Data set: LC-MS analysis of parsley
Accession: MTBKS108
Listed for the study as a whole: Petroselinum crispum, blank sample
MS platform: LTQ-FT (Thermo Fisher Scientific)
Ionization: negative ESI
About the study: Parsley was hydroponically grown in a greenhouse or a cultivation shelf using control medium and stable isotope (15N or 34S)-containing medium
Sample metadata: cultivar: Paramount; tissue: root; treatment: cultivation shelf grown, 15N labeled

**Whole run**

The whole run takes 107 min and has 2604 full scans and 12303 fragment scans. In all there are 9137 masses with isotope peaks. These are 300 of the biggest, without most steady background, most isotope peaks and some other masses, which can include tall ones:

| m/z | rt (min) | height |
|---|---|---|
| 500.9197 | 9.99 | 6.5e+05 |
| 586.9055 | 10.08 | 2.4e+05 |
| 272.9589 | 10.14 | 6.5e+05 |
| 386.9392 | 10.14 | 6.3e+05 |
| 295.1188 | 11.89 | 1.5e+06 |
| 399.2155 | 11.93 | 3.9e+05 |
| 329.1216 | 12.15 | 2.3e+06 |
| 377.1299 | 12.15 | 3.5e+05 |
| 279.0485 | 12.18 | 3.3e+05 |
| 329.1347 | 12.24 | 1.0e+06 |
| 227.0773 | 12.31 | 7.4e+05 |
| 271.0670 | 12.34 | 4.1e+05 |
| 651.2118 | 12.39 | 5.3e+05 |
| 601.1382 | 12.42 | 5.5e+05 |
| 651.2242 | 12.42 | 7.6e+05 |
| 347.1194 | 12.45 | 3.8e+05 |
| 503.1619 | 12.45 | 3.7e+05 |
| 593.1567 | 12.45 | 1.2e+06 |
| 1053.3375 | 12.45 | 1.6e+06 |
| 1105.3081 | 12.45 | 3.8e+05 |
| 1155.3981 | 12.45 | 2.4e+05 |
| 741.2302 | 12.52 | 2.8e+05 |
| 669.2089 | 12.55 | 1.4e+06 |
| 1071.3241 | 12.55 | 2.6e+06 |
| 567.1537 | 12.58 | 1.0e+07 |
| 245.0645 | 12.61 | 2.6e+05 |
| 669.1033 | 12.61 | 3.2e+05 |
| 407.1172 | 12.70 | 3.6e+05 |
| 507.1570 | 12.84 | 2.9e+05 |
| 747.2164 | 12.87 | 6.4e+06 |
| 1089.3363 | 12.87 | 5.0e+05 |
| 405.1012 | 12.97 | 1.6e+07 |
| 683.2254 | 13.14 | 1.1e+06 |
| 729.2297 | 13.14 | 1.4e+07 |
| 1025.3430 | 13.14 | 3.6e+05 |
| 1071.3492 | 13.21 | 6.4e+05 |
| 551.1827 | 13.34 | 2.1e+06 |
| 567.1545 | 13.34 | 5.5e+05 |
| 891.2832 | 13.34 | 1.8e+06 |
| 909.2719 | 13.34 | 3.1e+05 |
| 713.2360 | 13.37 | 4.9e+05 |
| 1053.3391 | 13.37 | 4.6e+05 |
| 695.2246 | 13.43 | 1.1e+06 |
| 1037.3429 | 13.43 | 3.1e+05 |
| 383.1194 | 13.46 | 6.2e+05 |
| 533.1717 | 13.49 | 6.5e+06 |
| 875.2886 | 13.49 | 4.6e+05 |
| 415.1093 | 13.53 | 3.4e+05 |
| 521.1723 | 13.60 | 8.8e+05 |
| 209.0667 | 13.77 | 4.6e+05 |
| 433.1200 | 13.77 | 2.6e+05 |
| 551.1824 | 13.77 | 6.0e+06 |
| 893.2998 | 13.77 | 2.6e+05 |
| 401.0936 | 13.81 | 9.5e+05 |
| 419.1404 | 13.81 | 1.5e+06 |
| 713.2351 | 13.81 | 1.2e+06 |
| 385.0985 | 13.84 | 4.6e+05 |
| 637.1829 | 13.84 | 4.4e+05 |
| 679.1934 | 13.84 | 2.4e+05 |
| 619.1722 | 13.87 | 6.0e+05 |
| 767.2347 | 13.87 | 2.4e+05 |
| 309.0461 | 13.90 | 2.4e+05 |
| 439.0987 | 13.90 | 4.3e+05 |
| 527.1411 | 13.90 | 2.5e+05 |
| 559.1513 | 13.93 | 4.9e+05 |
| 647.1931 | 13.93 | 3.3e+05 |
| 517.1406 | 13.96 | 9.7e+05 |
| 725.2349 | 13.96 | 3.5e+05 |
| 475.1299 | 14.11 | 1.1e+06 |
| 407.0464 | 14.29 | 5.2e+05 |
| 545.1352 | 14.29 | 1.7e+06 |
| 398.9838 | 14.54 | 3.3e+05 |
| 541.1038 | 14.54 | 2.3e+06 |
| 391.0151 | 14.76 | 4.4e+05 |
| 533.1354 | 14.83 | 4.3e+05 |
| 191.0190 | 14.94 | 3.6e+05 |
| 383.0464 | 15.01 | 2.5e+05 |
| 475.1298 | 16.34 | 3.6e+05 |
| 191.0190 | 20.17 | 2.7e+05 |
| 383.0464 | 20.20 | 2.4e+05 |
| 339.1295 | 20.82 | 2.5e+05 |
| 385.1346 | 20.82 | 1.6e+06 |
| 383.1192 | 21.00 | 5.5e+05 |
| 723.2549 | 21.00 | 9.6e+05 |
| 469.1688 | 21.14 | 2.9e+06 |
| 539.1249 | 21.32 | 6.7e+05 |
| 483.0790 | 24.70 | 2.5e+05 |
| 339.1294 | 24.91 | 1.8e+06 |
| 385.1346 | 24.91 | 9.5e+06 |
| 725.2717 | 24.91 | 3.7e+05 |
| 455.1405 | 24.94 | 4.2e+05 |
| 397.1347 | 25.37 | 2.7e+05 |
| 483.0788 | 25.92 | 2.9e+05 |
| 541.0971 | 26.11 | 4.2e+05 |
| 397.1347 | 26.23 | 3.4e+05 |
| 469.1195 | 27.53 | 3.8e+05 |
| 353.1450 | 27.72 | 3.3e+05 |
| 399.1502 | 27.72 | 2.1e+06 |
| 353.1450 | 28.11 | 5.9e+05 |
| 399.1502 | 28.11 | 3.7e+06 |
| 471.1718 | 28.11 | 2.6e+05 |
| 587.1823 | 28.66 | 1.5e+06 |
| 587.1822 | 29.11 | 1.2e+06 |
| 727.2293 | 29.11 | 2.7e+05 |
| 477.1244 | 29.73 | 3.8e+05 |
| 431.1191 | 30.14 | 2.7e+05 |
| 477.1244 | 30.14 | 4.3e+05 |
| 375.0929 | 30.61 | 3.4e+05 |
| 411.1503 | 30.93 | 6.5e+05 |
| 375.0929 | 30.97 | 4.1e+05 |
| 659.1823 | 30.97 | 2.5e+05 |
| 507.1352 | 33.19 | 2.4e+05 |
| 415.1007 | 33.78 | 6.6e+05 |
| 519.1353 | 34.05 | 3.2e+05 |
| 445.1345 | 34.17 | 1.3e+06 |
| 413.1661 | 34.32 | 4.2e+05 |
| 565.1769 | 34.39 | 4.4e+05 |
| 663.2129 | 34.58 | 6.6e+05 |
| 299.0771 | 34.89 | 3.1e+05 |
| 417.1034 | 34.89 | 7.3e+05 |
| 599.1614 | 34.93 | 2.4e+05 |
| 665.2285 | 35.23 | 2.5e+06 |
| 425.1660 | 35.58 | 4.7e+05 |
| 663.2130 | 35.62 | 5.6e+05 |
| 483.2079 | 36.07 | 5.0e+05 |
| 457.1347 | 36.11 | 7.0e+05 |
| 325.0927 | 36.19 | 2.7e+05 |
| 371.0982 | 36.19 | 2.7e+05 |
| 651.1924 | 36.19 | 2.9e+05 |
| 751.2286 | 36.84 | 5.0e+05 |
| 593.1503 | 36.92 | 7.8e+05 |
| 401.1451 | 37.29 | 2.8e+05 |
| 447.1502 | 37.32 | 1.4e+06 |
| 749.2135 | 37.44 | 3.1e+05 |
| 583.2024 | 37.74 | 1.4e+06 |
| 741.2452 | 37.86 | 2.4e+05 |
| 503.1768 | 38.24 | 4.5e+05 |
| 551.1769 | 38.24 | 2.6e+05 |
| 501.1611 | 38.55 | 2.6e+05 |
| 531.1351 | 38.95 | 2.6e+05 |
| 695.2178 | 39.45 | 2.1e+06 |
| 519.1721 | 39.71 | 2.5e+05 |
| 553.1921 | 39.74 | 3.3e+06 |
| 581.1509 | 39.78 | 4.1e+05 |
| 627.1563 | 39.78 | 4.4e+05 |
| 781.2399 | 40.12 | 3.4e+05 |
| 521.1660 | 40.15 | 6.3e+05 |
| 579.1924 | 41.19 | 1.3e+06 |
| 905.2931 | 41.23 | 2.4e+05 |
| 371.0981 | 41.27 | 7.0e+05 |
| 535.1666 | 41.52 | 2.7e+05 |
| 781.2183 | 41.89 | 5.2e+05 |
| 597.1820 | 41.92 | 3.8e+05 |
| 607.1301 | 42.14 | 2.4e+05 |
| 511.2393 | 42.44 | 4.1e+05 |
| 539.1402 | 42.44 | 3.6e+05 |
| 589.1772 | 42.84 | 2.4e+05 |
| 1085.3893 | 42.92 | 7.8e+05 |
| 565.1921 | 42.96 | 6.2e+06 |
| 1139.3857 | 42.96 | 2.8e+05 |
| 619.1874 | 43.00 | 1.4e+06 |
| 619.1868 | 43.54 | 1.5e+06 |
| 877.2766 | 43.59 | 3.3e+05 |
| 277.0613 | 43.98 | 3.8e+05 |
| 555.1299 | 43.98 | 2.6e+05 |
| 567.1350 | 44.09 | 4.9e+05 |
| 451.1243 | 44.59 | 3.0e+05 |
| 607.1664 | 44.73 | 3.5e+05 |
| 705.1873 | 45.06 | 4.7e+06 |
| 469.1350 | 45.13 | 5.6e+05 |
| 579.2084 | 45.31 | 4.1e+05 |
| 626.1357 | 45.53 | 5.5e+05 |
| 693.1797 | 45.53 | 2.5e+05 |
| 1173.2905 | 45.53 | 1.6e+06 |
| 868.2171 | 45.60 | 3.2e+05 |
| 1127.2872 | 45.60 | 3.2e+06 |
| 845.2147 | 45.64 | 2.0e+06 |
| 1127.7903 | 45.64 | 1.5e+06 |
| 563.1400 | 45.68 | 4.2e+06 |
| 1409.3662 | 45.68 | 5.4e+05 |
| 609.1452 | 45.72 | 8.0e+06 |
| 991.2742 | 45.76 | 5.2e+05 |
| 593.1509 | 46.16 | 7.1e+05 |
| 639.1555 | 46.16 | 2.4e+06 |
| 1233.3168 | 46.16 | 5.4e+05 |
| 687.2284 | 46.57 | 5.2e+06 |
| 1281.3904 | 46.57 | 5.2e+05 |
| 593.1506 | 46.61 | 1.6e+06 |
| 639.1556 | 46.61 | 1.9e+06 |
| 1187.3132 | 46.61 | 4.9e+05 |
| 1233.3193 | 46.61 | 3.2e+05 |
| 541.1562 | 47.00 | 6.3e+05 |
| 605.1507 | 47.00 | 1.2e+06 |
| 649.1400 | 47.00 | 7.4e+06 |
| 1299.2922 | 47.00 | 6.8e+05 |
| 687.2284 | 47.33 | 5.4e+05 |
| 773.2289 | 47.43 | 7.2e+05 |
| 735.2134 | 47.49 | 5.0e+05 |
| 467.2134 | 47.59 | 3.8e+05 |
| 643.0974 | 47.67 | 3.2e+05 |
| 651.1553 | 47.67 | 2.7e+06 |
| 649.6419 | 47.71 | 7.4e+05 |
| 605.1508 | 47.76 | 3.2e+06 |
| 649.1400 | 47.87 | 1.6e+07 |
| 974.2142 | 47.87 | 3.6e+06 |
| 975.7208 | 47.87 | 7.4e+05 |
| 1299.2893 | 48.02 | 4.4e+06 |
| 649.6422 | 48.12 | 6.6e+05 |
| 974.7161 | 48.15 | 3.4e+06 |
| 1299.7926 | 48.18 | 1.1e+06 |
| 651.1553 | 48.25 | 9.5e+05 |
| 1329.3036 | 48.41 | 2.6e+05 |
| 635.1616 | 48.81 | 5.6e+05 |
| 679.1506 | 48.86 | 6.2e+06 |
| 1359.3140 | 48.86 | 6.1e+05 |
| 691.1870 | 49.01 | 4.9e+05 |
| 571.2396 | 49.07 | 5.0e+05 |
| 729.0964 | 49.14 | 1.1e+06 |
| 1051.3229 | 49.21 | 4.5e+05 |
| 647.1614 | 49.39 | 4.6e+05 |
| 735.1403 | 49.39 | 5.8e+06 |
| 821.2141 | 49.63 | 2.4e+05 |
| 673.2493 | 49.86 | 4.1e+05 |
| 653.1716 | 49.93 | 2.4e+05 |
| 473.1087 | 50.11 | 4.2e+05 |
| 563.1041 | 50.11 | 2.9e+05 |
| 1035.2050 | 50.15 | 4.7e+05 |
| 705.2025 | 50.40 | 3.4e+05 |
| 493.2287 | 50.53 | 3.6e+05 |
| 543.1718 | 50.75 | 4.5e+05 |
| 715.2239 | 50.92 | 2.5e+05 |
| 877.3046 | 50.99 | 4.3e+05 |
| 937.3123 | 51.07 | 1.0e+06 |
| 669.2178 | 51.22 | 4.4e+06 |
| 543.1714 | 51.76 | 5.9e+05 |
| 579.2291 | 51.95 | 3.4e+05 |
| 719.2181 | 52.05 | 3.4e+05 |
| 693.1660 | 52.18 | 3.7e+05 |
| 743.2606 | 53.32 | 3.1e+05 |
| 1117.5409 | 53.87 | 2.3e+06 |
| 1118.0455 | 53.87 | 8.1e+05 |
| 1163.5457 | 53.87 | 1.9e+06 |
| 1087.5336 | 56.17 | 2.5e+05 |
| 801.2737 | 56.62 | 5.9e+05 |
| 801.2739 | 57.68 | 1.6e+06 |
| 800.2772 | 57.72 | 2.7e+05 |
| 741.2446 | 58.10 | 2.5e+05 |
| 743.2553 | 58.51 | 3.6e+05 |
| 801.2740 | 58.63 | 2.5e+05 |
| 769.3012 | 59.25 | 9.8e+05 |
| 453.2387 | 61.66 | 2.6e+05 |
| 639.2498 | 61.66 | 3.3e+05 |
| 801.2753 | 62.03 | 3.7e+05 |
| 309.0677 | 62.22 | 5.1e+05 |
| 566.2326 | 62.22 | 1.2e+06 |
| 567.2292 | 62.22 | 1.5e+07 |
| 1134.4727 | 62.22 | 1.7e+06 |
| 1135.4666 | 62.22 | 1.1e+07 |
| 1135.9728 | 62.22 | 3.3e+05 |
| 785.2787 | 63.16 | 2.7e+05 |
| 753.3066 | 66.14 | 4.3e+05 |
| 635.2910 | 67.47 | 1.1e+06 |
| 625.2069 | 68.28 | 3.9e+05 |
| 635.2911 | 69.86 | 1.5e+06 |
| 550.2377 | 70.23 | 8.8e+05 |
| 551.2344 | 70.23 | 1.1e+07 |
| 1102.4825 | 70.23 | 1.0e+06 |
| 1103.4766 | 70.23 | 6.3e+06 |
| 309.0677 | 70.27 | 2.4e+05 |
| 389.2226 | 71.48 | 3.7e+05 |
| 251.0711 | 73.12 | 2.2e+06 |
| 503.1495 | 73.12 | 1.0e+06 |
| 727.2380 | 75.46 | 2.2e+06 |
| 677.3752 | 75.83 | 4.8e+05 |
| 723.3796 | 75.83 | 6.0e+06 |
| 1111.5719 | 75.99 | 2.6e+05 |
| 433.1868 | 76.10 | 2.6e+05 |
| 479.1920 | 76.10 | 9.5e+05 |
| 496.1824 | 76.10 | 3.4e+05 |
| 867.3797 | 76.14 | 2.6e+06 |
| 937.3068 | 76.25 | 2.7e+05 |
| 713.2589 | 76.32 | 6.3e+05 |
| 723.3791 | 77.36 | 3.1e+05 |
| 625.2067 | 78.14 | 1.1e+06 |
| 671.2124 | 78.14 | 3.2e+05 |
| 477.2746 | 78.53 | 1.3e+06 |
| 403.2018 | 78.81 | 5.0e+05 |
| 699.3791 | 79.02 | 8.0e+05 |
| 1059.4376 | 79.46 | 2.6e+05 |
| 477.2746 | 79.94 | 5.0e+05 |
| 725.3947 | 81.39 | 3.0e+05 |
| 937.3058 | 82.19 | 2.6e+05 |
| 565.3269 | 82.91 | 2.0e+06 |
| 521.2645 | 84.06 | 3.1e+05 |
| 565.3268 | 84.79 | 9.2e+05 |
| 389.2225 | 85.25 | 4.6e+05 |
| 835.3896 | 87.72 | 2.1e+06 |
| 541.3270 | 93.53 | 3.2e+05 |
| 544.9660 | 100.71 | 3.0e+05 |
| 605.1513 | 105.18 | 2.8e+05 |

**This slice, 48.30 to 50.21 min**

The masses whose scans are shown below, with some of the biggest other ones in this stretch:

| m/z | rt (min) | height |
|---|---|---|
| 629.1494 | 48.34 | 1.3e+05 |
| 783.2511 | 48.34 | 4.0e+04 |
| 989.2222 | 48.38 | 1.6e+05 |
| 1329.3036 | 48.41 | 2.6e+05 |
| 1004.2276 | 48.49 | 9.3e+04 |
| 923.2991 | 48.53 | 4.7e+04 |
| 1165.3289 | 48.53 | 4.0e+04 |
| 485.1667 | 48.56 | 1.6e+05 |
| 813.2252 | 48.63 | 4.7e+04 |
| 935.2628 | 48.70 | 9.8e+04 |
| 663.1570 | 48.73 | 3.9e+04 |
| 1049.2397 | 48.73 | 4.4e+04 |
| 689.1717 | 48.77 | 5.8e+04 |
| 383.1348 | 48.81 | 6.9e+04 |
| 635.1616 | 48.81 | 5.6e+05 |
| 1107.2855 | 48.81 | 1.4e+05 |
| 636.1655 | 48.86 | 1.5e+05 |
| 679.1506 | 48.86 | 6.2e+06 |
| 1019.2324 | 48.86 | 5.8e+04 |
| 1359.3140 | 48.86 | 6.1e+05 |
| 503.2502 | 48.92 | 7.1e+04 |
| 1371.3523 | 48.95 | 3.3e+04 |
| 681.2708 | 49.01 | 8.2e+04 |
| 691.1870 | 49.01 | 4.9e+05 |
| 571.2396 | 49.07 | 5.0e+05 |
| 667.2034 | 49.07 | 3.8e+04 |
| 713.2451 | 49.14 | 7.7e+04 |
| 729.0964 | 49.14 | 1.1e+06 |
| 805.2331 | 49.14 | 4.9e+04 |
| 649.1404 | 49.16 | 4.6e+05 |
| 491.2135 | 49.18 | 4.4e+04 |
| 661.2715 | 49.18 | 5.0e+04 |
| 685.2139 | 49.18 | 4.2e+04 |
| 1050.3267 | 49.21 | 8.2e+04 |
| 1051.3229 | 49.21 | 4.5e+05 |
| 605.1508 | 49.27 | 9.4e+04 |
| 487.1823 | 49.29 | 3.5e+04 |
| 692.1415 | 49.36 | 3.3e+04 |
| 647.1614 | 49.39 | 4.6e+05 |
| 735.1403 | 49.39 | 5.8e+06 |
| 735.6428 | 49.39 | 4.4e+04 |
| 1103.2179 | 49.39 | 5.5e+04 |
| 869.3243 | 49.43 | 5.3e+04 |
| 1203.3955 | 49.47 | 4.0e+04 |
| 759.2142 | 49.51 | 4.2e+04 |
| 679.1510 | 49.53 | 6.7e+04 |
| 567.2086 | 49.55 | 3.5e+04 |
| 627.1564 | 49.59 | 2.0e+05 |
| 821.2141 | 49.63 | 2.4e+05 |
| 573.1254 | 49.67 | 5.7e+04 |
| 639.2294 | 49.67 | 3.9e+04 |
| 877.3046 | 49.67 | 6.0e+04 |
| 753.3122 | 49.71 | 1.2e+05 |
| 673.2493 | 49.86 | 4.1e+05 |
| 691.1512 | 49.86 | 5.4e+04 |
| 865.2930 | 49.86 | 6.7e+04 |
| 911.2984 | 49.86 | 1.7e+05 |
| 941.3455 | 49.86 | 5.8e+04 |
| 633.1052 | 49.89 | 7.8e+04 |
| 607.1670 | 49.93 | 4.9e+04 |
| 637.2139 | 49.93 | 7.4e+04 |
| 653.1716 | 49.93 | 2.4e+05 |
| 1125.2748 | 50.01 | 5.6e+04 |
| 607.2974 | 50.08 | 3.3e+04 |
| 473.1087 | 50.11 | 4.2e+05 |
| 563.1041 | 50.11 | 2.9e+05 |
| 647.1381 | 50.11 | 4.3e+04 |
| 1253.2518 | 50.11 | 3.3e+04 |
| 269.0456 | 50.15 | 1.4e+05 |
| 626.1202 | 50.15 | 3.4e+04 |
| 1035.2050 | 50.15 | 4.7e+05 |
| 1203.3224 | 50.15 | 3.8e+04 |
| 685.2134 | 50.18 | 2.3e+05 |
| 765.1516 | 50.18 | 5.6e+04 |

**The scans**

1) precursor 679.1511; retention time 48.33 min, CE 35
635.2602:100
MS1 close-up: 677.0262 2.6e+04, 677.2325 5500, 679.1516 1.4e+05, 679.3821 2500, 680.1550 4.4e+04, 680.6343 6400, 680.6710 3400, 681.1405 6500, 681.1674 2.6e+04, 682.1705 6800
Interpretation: Tentative composition C30H31O18-. Much of the strong signal is not assigned to this ion.

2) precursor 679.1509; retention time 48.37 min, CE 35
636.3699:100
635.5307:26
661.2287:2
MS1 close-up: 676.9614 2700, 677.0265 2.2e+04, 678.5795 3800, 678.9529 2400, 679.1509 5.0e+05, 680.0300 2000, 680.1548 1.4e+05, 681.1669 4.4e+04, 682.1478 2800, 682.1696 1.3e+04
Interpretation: Tentative composition C30H31O18-. A better scan would help confirm this. Much of the strong signal is not assigned to this ion.

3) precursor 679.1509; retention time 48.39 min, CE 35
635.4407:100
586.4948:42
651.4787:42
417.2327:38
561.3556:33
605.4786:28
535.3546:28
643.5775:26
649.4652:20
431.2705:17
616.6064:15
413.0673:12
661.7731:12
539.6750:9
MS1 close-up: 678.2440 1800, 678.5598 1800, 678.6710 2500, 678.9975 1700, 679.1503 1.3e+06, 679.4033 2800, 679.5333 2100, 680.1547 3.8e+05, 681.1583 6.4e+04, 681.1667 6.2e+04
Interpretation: Tentative composition C30H31O18-. A better scan would help confirm this. Much of the strong signal is not assigned to this ion.

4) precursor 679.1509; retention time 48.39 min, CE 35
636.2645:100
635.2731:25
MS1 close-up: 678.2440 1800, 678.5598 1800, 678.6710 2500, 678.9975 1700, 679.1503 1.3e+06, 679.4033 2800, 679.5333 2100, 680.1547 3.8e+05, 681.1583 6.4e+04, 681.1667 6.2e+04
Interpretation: Tentative composition C30H31O18-. Much of the strong signal is not assigned to this ion.

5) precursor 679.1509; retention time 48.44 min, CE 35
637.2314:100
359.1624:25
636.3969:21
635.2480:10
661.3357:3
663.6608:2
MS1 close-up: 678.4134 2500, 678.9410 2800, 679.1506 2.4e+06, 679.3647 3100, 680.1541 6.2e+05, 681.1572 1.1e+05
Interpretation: Tentative composition C30H31O18-. A better scan would help confirm this. Much of the strong signal is not assigned to this ion.

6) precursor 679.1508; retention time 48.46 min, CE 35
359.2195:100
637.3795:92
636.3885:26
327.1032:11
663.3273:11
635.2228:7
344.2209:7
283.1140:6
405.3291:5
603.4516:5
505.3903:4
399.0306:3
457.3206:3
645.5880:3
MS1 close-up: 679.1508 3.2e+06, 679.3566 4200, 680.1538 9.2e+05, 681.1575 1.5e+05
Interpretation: Tentative composition C30H31O18-. A better scan would help confirm this. Much of the strong signal is not assigned to this ion.

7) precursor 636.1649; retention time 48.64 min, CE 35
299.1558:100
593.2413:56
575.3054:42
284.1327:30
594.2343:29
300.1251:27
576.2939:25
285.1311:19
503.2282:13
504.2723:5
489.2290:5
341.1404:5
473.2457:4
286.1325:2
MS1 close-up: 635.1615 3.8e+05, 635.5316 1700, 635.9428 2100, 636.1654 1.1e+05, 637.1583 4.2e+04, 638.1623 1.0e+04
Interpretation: Tentative composition C29H31O16-. What was isolated is the M+1 isotope of that ion.

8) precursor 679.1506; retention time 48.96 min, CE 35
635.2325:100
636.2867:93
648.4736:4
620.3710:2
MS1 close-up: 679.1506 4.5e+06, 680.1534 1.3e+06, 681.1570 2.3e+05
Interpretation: Composition C30H31O18-; not identified further. A better scan would help confirm this. Much of the strong signal is not assigned to this ion.

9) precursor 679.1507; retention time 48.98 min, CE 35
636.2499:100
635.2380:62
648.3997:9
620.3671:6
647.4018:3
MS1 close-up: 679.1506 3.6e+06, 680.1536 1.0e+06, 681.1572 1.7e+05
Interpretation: Composition C30H31O18-; not identified further. A better scan would help confirm this. Much of the strong signal is not assigned to this ion.

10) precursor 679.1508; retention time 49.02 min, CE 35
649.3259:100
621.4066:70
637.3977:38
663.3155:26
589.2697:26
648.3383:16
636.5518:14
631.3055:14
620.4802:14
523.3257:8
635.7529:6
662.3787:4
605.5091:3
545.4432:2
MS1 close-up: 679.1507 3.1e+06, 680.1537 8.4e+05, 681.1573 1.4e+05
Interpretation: Composition C30H31O18-; not identified further. A better scan would help confirm this. Much of the strong signal is not assigned to this ion.

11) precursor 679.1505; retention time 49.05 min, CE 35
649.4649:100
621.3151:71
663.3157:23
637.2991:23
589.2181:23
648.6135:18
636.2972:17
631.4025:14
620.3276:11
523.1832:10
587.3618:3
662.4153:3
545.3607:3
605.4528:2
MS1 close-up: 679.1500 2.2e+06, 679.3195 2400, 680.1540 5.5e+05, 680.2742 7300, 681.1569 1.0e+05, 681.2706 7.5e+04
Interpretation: Composition C30H31O18-; not identified further. A better scan would help confirm this. Much of the strong signal is not assigned to this ion.

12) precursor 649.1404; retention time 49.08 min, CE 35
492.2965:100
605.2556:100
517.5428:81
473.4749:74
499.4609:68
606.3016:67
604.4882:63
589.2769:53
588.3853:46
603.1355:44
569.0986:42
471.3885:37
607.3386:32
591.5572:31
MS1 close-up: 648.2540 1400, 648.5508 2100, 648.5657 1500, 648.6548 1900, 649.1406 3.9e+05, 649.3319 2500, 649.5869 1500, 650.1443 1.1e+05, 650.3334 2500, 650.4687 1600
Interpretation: Tentative composition C29H29O17-. Much of the strong signal is not assigned to this ion.

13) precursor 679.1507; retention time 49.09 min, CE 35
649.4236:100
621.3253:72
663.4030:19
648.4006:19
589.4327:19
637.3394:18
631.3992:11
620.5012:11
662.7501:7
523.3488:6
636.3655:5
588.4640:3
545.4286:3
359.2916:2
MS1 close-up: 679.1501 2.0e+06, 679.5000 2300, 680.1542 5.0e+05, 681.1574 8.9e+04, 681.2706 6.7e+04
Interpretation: Composition C30H31O18-; not identified further. A better scan would help confirm this. Much of the strong signal is not assigned to this ion.

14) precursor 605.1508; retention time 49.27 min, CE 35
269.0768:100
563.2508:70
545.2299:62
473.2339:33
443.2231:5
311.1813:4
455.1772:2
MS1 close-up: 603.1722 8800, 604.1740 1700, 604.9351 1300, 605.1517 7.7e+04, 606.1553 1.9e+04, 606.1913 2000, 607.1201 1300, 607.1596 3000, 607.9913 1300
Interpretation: Tentative composition C28H29O15-. A better scan would help confirm this. Much of the strong signal is not assigned to this ion.

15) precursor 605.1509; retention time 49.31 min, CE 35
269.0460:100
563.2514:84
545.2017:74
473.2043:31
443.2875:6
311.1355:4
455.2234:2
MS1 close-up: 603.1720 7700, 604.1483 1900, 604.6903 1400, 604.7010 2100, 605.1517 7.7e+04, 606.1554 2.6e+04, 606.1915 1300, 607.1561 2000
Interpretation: Tentative composition C28H29O15-. Much of the strong signal is not assigned to this ion.

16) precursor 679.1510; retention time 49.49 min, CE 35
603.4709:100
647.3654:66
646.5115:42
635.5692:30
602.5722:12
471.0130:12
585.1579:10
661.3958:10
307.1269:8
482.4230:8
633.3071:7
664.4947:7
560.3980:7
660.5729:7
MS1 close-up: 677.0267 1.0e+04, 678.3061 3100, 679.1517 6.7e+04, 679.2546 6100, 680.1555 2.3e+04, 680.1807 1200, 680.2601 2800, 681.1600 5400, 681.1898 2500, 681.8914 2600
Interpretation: Tentative composition C30H31O18-. Much of the strong signal is not assigned to this ion.

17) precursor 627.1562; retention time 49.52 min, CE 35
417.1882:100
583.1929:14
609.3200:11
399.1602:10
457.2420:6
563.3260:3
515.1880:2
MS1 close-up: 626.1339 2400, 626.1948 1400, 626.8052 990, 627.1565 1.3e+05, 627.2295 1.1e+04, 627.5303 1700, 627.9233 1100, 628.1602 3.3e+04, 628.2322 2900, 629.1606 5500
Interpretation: Candidate ion formulas, none certain: C19H37N2O17P2- 0.10. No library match.

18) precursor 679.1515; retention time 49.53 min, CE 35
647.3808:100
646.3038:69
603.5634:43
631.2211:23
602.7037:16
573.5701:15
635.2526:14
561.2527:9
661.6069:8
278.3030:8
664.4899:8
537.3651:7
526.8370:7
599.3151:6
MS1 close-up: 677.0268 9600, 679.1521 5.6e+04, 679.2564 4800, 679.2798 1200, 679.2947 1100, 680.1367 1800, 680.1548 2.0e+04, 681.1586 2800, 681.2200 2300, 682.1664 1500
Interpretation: Tentative composition C30H31O18-. Much of the strong signal is not assigned to this ion.

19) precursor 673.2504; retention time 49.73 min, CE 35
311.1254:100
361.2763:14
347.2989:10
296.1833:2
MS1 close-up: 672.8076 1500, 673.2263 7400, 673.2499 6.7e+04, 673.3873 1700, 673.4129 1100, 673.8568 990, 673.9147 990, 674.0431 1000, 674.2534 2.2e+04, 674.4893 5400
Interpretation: Candidate ion formulas, none certain: C26H47N2O14P2- 0.12. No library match.

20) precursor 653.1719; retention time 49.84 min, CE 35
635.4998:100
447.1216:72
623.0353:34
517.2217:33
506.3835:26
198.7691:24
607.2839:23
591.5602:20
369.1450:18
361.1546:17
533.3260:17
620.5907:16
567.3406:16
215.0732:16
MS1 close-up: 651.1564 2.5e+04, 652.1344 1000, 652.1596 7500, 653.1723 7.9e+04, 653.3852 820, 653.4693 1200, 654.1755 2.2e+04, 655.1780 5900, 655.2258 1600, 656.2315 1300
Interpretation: Tentative composition C29H33O17-. Much of the strong signal is not assigned to this ion.

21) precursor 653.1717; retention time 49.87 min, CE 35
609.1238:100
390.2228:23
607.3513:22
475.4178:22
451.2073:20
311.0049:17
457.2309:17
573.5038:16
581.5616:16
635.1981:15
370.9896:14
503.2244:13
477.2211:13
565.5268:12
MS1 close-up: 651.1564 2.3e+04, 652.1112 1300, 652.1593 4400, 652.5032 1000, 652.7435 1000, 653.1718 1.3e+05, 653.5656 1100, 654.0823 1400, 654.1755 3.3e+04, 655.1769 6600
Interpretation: Tentative composition C29H33O17-. A better scan would help confirm this. Much of the strong signal is not assigned to this ion.

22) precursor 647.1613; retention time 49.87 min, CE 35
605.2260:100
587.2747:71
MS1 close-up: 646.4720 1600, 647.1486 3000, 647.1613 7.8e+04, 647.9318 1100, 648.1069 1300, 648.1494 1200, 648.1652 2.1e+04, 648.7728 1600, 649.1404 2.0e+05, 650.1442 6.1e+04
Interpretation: Composition C30H31O16-; not identified further. A better scan would help confirm this. Much of the strong signal is not assigned to this ion.

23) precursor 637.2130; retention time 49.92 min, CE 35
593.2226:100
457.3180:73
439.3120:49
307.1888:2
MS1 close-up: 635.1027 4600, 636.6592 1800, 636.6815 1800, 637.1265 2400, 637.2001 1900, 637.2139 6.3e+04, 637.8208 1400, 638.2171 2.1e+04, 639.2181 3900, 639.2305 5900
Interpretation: Tentative composition C30H37O15-. Much of the strong signal is not assigned to this ion.

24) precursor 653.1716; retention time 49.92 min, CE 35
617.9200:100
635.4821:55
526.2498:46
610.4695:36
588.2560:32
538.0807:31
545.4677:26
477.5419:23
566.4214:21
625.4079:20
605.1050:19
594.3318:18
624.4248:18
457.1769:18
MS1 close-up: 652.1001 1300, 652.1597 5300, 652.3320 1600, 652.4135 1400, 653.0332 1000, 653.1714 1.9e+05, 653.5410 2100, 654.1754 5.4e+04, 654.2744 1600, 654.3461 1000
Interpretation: Composition C29H33O17-; not identified further. Much of the strong signal is not assigned to this ion.

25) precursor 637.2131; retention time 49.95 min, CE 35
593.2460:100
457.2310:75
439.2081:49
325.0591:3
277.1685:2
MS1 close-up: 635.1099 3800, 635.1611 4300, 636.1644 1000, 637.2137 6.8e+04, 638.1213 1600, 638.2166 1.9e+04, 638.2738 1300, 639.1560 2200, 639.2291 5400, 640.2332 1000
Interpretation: Tentative composition C30H37O15-. A better scan would help confirm this. Much of the strong signal is not assigned to this ion.

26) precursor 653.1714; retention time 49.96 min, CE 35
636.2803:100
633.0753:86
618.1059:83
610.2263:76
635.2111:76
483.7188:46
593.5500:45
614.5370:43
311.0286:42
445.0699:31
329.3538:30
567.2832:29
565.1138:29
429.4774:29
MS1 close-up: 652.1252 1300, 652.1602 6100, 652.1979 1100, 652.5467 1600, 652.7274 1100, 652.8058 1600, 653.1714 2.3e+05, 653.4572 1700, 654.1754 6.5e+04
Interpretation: Tentative composition C29H33O17-. Much of the strong signal is not assigned to this ion.

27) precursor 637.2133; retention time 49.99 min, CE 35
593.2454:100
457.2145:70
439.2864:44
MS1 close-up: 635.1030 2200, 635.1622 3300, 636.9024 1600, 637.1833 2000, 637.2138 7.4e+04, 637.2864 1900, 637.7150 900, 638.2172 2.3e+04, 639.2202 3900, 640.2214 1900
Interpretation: Tentative composition C30H37O15-. A better scan would help confirm this. Much of the strong signal is not assigned to this ion.

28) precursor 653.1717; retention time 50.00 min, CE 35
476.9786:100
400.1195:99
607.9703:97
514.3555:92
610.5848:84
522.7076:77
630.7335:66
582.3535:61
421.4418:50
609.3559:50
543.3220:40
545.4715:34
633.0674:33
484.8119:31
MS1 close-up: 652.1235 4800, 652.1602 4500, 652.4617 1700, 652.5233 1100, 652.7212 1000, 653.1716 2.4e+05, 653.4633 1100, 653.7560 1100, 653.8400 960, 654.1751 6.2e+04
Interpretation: Tentative composition C29H33O17-. Much of the strong signal is not assigned to this ion.

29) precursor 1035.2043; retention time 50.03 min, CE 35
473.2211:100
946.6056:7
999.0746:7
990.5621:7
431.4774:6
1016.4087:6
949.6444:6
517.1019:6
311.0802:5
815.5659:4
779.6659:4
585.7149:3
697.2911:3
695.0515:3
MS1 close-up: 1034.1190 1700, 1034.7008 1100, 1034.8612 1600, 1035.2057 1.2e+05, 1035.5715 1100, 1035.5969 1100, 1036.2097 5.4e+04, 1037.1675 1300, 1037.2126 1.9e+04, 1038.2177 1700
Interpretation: Tentative composition C48H43O26-. A better scan would help confirm this.

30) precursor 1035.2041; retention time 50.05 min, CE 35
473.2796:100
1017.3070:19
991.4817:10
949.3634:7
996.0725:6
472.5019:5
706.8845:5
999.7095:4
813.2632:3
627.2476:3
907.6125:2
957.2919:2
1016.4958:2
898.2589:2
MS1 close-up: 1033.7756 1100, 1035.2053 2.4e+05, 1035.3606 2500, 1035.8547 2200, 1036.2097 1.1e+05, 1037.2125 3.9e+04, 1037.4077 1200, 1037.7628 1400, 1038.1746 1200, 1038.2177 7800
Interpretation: Tentative composition C48H43O26-. A better scan would help confirm this.

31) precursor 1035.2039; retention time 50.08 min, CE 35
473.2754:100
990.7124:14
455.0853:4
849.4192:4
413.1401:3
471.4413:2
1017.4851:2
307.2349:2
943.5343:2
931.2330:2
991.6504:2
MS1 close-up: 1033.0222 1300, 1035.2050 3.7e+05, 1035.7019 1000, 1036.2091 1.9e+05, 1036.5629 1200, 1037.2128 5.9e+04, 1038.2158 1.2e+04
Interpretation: Tentative composition C48H43O26-.

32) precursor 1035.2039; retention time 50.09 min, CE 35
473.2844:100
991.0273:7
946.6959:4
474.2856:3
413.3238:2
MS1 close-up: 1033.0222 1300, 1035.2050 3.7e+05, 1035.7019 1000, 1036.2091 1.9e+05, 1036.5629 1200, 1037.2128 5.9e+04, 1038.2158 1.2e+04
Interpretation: Tentative composition C48H43O26-.

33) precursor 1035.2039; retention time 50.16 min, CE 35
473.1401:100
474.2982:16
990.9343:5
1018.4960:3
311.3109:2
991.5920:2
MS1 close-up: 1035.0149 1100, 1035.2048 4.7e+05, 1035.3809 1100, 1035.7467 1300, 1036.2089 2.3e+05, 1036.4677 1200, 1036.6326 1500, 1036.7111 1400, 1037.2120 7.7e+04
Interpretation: Tentative composition C48H43O26-. Confidence 0.82.
Fragment ions:
  473.1401: C31H21O5-

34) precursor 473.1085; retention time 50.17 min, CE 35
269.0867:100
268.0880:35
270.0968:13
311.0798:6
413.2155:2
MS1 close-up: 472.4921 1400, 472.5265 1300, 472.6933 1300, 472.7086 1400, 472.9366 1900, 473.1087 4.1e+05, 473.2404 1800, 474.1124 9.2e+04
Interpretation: Candidate ion formulas, none certain: C15H27N2O11P2- 0.08. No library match.

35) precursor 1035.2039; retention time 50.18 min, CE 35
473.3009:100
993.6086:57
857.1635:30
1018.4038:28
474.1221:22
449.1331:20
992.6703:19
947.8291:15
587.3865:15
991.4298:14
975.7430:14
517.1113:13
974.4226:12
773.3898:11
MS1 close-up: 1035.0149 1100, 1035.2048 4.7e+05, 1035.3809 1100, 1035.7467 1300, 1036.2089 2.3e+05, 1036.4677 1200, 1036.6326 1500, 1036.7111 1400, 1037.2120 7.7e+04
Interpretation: Tentative composition C48H43O26-. Much of the strong signal is not assigned to this ion.

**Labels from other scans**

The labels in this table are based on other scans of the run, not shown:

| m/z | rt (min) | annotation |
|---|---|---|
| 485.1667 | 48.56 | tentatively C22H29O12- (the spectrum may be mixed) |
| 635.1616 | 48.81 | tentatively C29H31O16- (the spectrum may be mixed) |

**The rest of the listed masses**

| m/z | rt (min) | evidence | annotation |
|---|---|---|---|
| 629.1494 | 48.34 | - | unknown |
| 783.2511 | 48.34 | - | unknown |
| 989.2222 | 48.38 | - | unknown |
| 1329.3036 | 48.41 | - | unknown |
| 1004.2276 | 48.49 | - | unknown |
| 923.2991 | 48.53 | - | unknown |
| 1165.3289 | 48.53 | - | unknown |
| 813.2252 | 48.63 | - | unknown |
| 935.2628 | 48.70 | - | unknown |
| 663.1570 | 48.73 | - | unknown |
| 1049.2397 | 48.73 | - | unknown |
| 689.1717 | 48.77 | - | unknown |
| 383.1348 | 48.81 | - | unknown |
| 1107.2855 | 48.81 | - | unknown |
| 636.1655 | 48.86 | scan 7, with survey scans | probably an isotope peak of 635.1616 |
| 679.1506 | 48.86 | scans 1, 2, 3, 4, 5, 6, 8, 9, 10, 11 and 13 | tentatively C30H31O18- (the spectrum may be mixed) |
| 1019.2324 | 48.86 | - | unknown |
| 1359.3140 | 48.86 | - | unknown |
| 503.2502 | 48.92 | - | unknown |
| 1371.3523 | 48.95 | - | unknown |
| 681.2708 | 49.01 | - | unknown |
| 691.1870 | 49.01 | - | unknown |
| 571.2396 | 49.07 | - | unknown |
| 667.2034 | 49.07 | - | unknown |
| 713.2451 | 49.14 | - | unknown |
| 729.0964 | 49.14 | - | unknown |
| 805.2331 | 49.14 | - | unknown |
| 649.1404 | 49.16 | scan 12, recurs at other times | tentatively C29H29O17- (the spectrum may be mixed) (perhaps background, or a peak's tail) |
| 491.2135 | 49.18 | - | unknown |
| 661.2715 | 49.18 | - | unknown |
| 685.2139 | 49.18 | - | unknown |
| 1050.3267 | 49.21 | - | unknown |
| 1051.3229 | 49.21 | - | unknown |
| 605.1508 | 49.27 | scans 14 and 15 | tentatively C28H29O15- (the spectrum may be mixed) |
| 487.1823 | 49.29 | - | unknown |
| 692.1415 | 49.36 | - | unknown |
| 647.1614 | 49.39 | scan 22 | probably C30H31O16- (the spectrum may be mixed) |
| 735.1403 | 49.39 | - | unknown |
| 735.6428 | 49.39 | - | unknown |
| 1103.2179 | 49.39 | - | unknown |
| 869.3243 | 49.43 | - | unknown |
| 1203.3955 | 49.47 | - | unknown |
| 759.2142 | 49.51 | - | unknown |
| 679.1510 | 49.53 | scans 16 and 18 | tentatively C30H31O18- (the spectrum may be mixed) |
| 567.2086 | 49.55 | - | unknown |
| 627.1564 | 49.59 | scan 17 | unknown |
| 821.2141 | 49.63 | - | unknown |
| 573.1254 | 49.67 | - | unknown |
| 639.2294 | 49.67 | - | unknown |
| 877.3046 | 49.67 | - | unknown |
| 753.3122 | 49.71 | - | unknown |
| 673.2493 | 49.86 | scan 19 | unknown |
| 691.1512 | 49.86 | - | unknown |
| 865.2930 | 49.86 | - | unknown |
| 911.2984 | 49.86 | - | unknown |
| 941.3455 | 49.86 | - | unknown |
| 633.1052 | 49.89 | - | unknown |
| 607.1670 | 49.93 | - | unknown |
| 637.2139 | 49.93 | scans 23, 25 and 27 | tentatively C30H37O15- (the spectrum may be mixed) |
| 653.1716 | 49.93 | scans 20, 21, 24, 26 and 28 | tentatively C29H33O17- (the spectrum may be mixed) |
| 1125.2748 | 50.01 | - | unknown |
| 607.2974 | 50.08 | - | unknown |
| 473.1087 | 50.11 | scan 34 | unknown |
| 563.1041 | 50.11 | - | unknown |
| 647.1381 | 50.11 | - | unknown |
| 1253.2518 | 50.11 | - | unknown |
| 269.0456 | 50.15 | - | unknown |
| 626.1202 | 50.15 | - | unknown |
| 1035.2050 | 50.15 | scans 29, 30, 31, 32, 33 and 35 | tentatively C48H43O26- |
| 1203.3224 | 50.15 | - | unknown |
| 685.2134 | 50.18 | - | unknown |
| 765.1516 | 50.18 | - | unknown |